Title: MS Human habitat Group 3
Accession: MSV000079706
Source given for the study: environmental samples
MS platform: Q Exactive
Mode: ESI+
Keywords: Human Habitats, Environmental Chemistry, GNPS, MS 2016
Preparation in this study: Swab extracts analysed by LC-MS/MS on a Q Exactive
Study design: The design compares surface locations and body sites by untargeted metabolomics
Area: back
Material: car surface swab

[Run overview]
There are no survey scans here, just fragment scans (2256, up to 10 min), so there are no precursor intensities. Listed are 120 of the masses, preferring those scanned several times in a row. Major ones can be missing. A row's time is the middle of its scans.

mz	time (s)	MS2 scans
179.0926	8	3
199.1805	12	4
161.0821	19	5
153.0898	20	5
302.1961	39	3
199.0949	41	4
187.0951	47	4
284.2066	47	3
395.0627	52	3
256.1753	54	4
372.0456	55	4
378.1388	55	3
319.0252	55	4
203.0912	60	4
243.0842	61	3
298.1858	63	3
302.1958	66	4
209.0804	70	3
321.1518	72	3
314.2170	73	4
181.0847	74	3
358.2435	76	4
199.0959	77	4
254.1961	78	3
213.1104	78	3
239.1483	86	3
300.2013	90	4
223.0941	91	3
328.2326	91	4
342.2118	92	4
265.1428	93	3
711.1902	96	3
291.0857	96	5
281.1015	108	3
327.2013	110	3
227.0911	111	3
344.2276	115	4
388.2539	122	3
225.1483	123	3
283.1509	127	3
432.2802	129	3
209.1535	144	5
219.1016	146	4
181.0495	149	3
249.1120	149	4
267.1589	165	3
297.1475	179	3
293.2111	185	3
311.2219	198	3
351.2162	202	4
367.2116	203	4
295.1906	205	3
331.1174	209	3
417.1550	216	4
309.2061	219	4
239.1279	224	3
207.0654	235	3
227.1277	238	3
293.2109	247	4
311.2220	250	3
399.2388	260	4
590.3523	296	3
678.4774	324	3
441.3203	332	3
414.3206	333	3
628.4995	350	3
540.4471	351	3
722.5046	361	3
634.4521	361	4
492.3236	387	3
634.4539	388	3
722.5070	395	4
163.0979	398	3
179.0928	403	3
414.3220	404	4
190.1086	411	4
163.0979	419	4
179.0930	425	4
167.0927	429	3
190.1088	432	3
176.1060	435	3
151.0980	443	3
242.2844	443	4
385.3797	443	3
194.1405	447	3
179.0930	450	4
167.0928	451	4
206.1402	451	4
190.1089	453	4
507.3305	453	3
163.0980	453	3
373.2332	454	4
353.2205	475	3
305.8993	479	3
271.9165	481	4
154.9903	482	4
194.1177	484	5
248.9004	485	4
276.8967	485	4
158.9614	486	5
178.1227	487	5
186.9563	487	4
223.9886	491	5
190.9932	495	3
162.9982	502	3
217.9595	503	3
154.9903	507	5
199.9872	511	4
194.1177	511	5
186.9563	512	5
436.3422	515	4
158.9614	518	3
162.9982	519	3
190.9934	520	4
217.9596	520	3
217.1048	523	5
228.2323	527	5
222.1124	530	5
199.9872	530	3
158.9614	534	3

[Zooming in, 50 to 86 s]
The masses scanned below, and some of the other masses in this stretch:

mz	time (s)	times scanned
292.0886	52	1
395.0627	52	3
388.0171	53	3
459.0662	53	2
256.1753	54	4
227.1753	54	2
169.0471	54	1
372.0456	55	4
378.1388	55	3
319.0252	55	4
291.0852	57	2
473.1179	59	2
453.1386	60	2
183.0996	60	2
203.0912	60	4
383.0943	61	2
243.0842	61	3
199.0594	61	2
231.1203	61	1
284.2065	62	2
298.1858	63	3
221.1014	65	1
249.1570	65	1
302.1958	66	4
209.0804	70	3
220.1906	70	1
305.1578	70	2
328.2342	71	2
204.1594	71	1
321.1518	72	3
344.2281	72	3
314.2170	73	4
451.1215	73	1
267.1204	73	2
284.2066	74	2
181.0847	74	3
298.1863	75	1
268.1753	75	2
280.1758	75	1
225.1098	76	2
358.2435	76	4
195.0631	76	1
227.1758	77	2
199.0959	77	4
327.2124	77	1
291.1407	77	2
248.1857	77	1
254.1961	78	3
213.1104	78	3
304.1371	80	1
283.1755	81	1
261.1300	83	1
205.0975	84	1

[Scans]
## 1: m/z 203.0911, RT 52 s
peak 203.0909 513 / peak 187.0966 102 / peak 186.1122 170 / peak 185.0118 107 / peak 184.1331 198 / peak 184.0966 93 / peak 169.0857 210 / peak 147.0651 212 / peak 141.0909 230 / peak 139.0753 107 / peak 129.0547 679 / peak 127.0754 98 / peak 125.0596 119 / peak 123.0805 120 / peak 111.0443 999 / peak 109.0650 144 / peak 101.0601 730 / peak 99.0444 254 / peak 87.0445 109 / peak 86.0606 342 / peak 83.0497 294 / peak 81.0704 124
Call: Ion formula C9H15O5+; adduct and structure open. (p = 0.98).
Peak formulas, by exact mass: 81.0704: C6H9+; 83.0497: C5H7O+; 87.0445: C4H7O2+; 99.0444: C5H7O2+; 101.0601: C5H9O2+; 109.0650: C7H9O+; 111.0443: C6H7O2+; 123.0805: C8H11O+; 125.0596: C7H9O2+; 127.0754: C7H11O2+; 129.0547: C6H9O3+; 139.0753: C8H11O2+; 141.0909: C8H13O2+; 147.0651: C6H11O4+; 203.0909: precursor

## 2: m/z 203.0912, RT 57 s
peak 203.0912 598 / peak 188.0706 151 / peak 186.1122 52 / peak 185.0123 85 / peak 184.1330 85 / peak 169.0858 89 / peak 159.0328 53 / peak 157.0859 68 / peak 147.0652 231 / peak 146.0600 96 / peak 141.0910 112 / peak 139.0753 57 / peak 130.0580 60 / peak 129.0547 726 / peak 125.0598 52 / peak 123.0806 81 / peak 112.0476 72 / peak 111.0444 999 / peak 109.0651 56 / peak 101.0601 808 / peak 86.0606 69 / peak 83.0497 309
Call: Ion formula C9H15O5+; adduct and structure open. (p = 0.98).
Peak formulas, by exact mass: 83.0497: C5H7O+; 101.0601: C5H9O2+; 109.0651: C7H9O+; 111.0444: C6H7O2+; 123.0806: C8H11O+; 125.0598: C7H9O2+; 129.0547: C6H9O3+; 139.0753: C8H11O2+; 141.0910: C8H13O2+; 147.0652: C6H11O4+; 157.0859: C8H13O3+; 203.0912: precursor

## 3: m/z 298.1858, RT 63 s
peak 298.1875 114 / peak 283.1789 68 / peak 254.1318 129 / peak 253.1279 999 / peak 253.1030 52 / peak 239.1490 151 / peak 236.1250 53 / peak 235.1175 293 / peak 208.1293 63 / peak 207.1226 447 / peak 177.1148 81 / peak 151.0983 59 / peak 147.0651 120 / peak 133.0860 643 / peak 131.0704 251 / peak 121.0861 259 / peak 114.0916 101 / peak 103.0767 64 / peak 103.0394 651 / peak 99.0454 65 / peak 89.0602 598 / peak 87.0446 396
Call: Ion C12H28NO7+, likely [M+NH4]+ of C12H24O7; structure open. (p = 0.96). Class: Carboxylic acids and derivatives.
Peak formulas, by exact mass: 87.0446: C4H7O2+; 89.0602: C4H9O2+; 103.0394: C4H7O3+; 121.0861: C5H13O3+; 131.0704: C6H11O3+; 147.0651: C6H11O4+; 207.1226: C9H19O5+; 235.1175: C10H19O6+; 239.1490: C10H23O6+; 253.1279: C10H21O7+; 298.1875: precursor
Chance of each structure for C12H24O7 [M+NH4]+: 0.48 CCOC(=O)COCCOCCOCCOCCO; 0.52 none of these

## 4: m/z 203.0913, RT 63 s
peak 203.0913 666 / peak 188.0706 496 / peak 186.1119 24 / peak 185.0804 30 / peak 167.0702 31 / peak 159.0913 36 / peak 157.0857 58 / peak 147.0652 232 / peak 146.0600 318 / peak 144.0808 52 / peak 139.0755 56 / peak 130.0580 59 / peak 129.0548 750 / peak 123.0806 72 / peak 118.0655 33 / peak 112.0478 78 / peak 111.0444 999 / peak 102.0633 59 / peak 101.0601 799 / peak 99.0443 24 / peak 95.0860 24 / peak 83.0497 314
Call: Tentative composition C9H15O5+. (p = 0.62).
Peak formulas, by exact mass: 83.0497: C5H7O+; 101.0601: C5H9O2+; 111.0444: C6H7O2+; 123.0806: C8H11O+; 129.0548: C6H9O3+; 139.0755: C8H11O2+; 147.0652: C6H11O4+; 157.0857: C8H13O3+; 203.0913: precursor

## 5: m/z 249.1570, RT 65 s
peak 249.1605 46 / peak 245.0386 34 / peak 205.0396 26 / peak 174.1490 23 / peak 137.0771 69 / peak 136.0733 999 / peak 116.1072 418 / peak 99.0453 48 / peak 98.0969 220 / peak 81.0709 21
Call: Ion formula C12H22N2NaO2+; adduct and structure open. (p = 0.96).
Peak formulas, by exact mass: 98.0969: C6H12N+; 116.1072: C6H14NO+; 136.0733: C6H11NNaO+; 249.1605: precursor

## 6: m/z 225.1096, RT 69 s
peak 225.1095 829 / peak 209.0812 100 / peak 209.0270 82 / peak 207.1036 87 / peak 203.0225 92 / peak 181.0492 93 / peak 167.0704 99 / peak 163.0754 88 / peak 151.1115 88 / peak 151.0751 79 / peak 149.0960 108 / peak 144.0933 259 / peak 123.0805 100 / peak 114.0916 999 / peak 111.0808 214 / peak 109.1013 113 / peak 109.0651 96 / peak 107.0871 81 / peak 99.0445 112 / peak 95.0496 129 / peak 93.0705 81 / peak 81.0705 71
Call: Tentative composition C10H18NaO4+.

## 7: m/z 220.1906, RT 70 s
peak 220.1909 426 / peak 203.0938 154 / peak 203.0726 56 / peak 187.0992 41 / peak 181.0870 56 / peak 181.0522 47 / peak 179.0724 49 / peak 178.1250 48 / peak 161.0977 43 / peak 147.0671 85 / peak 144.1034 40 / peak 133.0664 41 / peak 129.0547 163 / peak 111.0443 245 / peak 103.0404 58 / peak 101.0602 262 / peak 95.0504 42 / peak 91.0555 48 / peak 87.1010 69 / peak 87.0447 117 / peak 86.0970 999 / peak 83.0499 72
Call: Ion C11H26NO3+, likely [M+H]+ of C11H25NO3; structure open. (p = 0.72).
Peak formulas, by exact mass: 83.0499: C5H7O+; 86.0970: C5H12N+; 87.0447: C4H7O2+; 101.0602: C5H9O2+; 220.1909: precursor

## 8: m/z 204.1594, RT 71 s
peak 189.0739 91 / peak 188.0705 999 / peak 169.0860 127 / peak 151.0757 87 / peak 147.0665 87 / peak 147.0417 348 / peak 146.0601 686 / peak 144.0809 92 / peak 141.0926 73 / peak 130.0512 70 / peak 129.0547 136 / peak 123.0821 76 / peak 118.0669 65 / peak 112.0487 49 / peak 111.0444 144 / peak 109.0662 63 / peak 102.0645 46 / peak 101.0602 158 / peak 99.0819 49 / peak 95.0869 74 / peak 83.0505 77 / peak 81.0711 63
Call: Tentative composition C10H22NO3+. Much of the strong signal is not assigned to this ion.

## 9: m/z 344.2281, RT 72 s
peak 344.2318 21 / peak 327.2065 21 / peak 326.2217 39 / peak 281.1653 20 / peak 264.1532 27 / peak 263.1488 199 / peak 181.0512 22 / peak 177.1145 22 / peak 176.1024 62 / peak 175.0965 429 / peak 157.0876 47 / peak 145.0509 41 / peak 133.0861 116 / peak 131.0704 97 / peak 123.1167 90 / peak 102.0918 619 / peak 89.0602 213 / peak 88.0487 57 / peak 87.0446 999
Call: Tentative composition C14H34NO8+. A better scan would help confirm this. (p = 0.81).
Peak formulas, by exact mass: 87.0446: C4H7O2+; 89.0602: C4H9O2+; 123.1167: C9H15+; 131.0704: C6H11O3+; 175.0965: C8H15O4+; 263.1488: C12H23O6+; 344.2318: precursor

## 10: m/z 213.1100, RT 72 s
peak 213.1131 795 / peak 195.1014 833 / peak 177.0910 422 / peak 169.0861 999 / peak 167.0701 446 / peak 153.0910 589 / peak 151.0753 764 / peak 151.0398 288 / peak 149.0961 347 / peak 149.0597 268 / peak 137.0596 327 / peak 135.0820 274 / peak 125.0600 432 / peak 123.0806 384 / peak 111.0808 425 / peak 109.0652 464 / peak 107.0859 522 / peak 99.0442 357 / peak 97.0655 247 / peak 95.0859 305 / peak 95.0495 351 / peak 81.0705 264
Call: Unknown.

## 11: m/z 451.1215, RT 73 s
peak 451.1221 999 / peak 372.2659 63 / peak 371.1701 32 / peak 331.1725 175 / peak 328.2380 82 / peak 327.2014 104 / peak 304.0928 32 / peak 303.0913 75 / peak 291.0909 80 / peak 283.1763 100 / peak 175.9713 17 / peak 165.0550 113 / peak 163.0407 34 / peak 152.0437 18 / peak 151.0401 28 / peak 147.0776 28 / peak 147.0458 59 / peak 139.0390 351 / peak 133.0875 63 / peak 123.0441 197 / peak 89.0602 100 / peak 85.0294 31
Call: Fragments with one fitting formula: 139.0390 C7H7O3+, 123.0441 C7H7O2+, 89.0602 C4H9O2+.

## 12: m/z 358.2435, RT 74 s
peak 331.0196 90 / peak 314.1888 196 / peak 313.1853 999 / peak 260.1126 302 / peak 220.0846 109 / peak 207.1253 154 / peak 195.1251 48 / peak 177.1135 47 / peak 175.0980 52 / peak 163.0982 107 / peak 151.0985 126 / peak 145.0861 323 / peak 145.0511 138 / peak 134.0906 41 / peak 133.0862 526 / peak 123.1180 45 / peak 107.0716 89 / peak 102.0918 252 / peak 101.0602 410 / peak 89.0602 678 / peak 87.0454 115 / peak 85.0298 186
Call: Neutral losses: C2H7N to 313.1853. Fragments with one fitting formula: 145.0861 C7H13O3+, 145.0511 C7H5N4+, 102.0918 C5H12NO+, 101.0602 C5H9O2+, 89.0602 C4H9O2+.

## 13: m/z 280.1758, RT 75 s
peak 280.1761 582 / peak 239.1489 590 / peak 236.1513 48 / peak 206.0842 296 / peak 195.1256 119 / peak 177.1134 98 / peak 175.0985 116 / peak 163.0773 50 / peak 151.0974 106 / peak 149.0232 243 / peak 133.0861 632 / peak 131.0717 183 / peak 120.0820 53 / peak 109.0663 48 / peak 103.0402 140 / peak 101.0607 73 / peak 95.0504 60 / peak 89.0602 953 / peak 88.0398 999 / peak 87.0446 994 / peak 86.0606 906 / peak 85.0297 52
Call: Tentative composition C12H26NO6+. This ion alone may not settle the call. (p = 0.85).
Peak formulas, by exact mass: 86.0606: C4H8NO+; 87.0446: C4H7O2+; 88.0398: C3H6NO2+; 89.0602: C4H9O2+; 101.0607: C5H9O2+; 151.0974: C6H15O4+; 175.0985: C11H13NO+•; 195.1256: C11H17NO2+•; 239.1489: C10H23O6+; 280.1761: precursor

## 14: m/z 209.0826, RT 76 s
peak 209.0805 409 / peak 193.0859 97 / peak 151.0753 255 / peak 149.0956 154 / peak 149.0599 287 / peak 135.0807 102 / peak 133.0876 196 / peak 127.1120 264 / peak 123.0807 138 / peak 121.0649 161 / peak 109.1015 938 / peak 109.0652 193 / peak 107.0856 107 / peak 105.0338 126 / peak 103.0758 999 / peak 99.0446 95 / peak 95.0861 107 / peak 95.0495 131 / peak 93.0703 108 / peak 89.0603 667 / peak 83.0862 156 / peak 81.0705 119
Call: Tentative composition C11H13O4+. (p = 0.80).
Peak formulas, by exact mass: 81.0705: C6H9+; 89.0603: C4H9O2+; 93.0703: C7H9+; 95.0495: C6H7O+; 95.0861: C7H11+; 99.0446: C5H7O2+; 105.0338: C7H5O+; 107.0856: C8H11+; 109.0652: C7H9O+; 109.1015: C8H13+; 121.0649: C8H9O+; 123.0807: C8H11O+; 149.0599: C9H9O2+; 151.0753: C9H11O2+; 209.0805: precursor

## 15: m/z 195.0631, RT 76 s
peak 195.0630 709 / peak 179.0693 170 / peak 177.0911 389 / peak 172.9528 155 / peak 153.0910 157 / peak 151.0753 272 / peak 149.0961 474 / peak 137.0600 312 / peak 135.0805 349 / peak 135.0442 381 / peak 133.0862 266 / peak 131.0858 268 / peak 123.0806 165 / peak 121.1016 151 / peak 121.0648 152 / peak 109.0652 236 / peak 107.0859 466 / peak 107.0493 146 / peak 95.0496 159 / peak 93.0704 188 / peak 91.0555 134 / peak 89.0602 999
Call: Fragments with one fitting formula: 123.0806 C8H11O+, 109.0652 C7H9O+, 95.0496 C6H7O+, 93.0704 C7H9+, 89.0602 C4H9O2+.

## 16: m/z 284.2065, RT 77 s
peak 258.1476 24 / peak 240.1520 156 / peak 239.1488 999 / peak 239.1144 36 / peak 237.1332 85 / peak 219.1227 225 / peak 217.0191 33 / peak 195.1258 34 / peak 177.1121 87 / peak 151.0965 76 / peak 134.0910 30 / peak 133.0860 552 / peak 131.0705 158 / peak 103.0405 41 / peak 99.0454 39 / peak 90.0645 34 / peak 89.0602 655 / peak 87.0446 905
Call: Tentative composition C12H30NO6+. (p = 0.63).
Peak formulas, by exact mass: 87.0446: C4H7O2+; 89.0602: C4H9O2+; 131.0705: C6H11O3+; 151.0965: C6H15O4+; 239.1488: C10H23O6+
Chance of each structure for C12H26O6 [M+NH4]+: 0.18 3,6,9,12,15-Pentaoxaheptadecan-1-ol, CCOCCOCCOCCOCCOCCO; 0.03 CCOC(COCCOCCOCCO)OCC (in silico); 0.79 none of these

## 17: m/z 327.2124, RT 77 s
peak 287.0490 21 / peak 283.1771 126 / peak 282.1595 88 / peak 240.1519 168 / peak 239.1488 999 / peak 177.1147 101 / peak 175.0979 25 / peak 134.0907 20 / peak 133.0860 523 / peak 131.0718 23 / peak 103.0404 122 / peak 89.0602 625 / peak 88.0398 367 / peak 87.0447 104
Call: Ion C13H31N2O7+, likely [M+NH4]+ of C13H27NO7; structure open. (p = 0.81).
Peak formulas, by exact mass: 87.0447: C4H7O2+; 88.0398: C3H6NO2+; 89.0602: C4H9O2+; 239.1488: C10H23O6+

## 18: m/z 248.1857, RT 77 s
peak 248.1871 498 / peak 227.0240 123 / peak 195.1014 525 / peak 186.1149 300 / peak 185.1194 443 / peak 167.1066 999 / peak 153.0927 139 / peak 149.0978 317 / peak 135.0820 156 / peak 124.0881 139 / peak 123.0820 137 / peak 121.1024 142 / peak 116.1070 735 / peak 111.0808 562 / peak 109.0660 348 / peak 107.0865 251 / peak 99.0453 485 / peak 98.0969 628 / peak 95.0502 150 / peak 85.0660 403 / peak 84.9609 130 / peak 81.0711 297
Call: Tentative composition C12H26NO4+.

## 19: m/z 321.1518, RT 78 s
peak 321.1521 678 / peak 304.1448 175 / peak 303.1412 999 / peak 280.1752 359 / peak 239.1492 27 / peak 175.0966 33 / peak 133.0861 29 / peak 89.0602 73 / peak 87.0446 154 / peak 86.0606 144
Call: Neutral losses: H2O to 303.1412. Fragments with one fitting formula: 89.0602 C4H9O2+, 87.0446 C4H7O2+, 86.0606 C4H8NO+.

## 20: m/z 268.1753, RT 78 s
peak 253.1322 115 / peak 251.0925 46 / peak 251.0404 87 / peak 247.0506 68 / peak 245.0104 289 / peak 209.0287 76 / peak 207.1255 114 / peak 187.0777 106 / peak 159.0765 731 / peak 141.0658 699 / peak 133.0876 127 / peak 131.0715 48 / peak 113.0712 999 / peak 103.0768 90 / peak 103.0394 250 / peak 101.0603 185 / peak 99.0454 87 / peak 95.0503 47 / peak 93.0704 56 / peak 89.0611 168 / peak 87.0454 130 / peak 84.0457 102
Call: Tentative composition C11H26NO6+. A better scan would help confirm this. Much of the strong signal is not assigned to this ion.

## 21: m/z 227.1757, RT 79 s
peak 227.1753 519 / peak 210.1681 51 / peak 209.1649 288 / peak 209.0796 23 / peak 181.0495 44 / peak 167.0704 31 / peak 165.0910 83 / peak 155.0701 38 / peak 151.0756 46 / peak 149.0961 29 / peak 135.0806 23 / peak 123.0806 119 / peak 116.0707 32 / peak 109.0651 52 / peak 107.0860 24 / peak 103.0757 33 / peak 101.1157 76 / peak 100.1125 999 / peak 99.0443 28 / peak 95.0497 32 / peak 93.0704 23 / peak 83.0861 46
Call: Ion C12H23N2O2+, likely [M+H]+ of C12H22N2O2; structure open. (p = 0.82).
Peak formulas, by exact mass: 83.0861: C6H11+; 100.1125: C6H14N+; 109.0651: C7H9O+; 123.0806: C8H11O+; 209.1649: C12H21N2O+; 227.1753: precursor
Chance of each structure for C12H22N2O2 [M+H]+: 0.43 1,8-diazacyclotetradecane-2,7-dione, O=C1CCCCC(=O)NCCCCCCN1; 0.57 none of these

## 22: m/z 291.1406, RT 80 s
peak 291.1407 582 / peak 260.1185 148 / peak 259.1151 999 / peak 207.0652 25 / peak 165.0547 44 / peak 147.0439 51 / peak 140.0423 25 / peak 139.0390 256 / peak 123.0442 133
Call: Neutral losses: CH4O to 259.1151. Fragments with one fitting formula: 123.0442 C7H7O2+. Tentative formulas, best first: C17H23O2S+ 0.14.

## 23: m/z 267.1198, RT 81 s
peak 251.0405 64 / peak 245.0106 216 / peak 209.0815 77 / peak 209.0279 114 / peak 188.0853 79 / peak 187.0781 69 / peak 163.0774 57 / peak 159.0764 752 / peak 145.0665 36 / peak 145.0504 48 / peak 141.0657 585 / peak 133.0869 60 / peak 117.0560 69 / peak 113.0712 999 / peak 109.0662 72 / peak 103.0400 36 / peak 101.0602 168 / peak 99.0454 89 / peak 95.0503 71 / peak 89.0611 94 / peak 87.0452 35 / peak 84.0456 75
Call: Fragments with one fitting formula: 159.0764 C6H11N2O3+, 113.0712 C5H9N2O+, 101.0602 C5H9O2+. Tentative formulas, best first: C10H15N6O3+ 0.15.

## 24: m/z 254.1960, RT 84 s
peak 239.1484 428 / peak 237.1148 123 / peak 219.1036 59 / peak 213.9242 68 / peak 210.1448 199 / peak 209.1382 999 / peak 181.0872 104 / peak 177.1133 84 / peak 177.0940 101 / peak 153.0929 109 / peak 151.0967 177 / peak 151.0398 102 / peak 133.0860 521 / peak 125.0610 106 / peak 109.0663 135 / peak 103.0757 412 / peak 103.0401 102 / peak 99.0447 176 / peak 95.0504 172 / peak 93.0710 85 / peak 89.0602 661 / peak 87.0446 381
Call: Tentative composition C11H28NO5+. (p = 0.62).
Peak formulas, by exact mass: 87.0446: C4H7O2+; 89.0602: C4H9O2+; 93.0710: C7H9+; 99.0447: C5H7O2+; 103.0401: C4H7O3+; 103.0757: C5H11O2+; 151.0967: C6H15O4+; 209.1382: C9H21O5+

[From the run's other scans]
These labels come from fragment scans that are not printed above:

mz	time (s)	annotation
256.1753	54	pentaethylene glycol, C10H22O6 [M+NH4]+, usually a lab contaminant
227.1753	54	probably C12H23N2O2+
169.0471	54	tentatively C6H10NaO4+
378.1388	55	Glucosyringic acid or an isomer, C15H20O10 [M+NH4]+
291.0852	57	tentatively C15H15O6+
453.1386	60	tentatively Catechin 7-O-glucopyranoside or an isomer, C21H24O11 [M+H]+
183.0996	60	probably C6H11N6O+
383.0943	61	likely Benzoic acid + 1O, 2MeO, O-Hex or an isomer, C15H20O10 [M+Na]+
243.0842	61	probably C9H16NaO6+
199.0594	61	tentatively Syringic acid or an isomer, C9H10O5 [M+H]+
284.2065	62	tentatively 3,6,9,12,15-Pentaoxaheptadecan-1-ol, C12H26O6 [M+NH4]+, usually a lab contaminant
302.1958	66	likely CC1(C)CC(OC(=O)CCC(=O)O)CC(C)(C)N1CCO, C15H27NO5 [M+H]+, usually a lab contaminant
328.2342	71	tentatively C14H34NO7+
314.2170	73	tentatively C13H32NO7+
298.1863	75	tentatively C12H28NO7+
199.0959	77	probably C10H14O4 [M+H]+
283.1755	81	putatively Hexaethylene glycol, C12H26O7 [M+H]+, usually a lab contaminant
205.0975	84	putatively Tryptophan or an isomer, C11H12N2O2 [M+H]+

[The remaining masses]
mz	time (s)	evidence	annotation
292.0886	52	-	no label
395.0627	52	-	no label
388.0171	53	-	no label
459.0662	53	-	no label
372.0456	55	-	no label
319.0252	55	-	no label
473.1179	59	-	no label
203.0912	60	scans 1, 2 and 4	C9H15O5+
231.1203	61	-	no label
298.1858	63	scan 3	probably C12H24O7 [M+NH4]+
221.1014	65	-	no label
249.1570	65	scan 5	C12H22N2NaO2+
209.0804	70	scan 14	tentatively C11H13O4+
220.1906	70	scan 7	probably C11H25NO3 [M+H]+
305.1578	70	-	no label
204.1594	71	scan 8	tentatively C10H22NO3+ (the spectrum may be mixed)
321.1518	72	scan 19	no label
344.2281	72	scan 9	tentatively C14H34NO8+
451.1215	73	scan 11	no label
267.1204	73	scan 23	no label
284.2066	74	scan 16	tentatively C12H30NO6+
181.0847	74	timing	probably [M+H-H2O]+ of the molecule that gives 199.0959 (C10H14O4)
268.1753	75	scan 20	tentatively C11H26NO6+ (the spectrum may be mixed)
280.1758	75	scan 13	tentatively C12H26NO6+
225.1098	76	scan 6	tentatively C10H18NaO4+
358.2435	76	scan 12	no label
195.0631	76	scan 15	no label
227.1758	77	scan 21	probably C12H22N2O2 [M+H]+
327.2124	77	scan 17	probably C13H27NO7 [M+NH4]+
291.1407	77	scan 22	no label
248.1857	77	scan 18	tentatively C12H26NO4+
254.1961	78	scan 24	tentatively C11H28NO5+
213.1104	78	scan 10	no label
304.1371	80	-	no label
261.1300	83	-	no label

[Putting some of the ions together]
- At 77 s, 2 masses probably come from one molecule, C10H14O4: 199.0959 [M+H]+ and 181.0847 [M+H-H2O]+.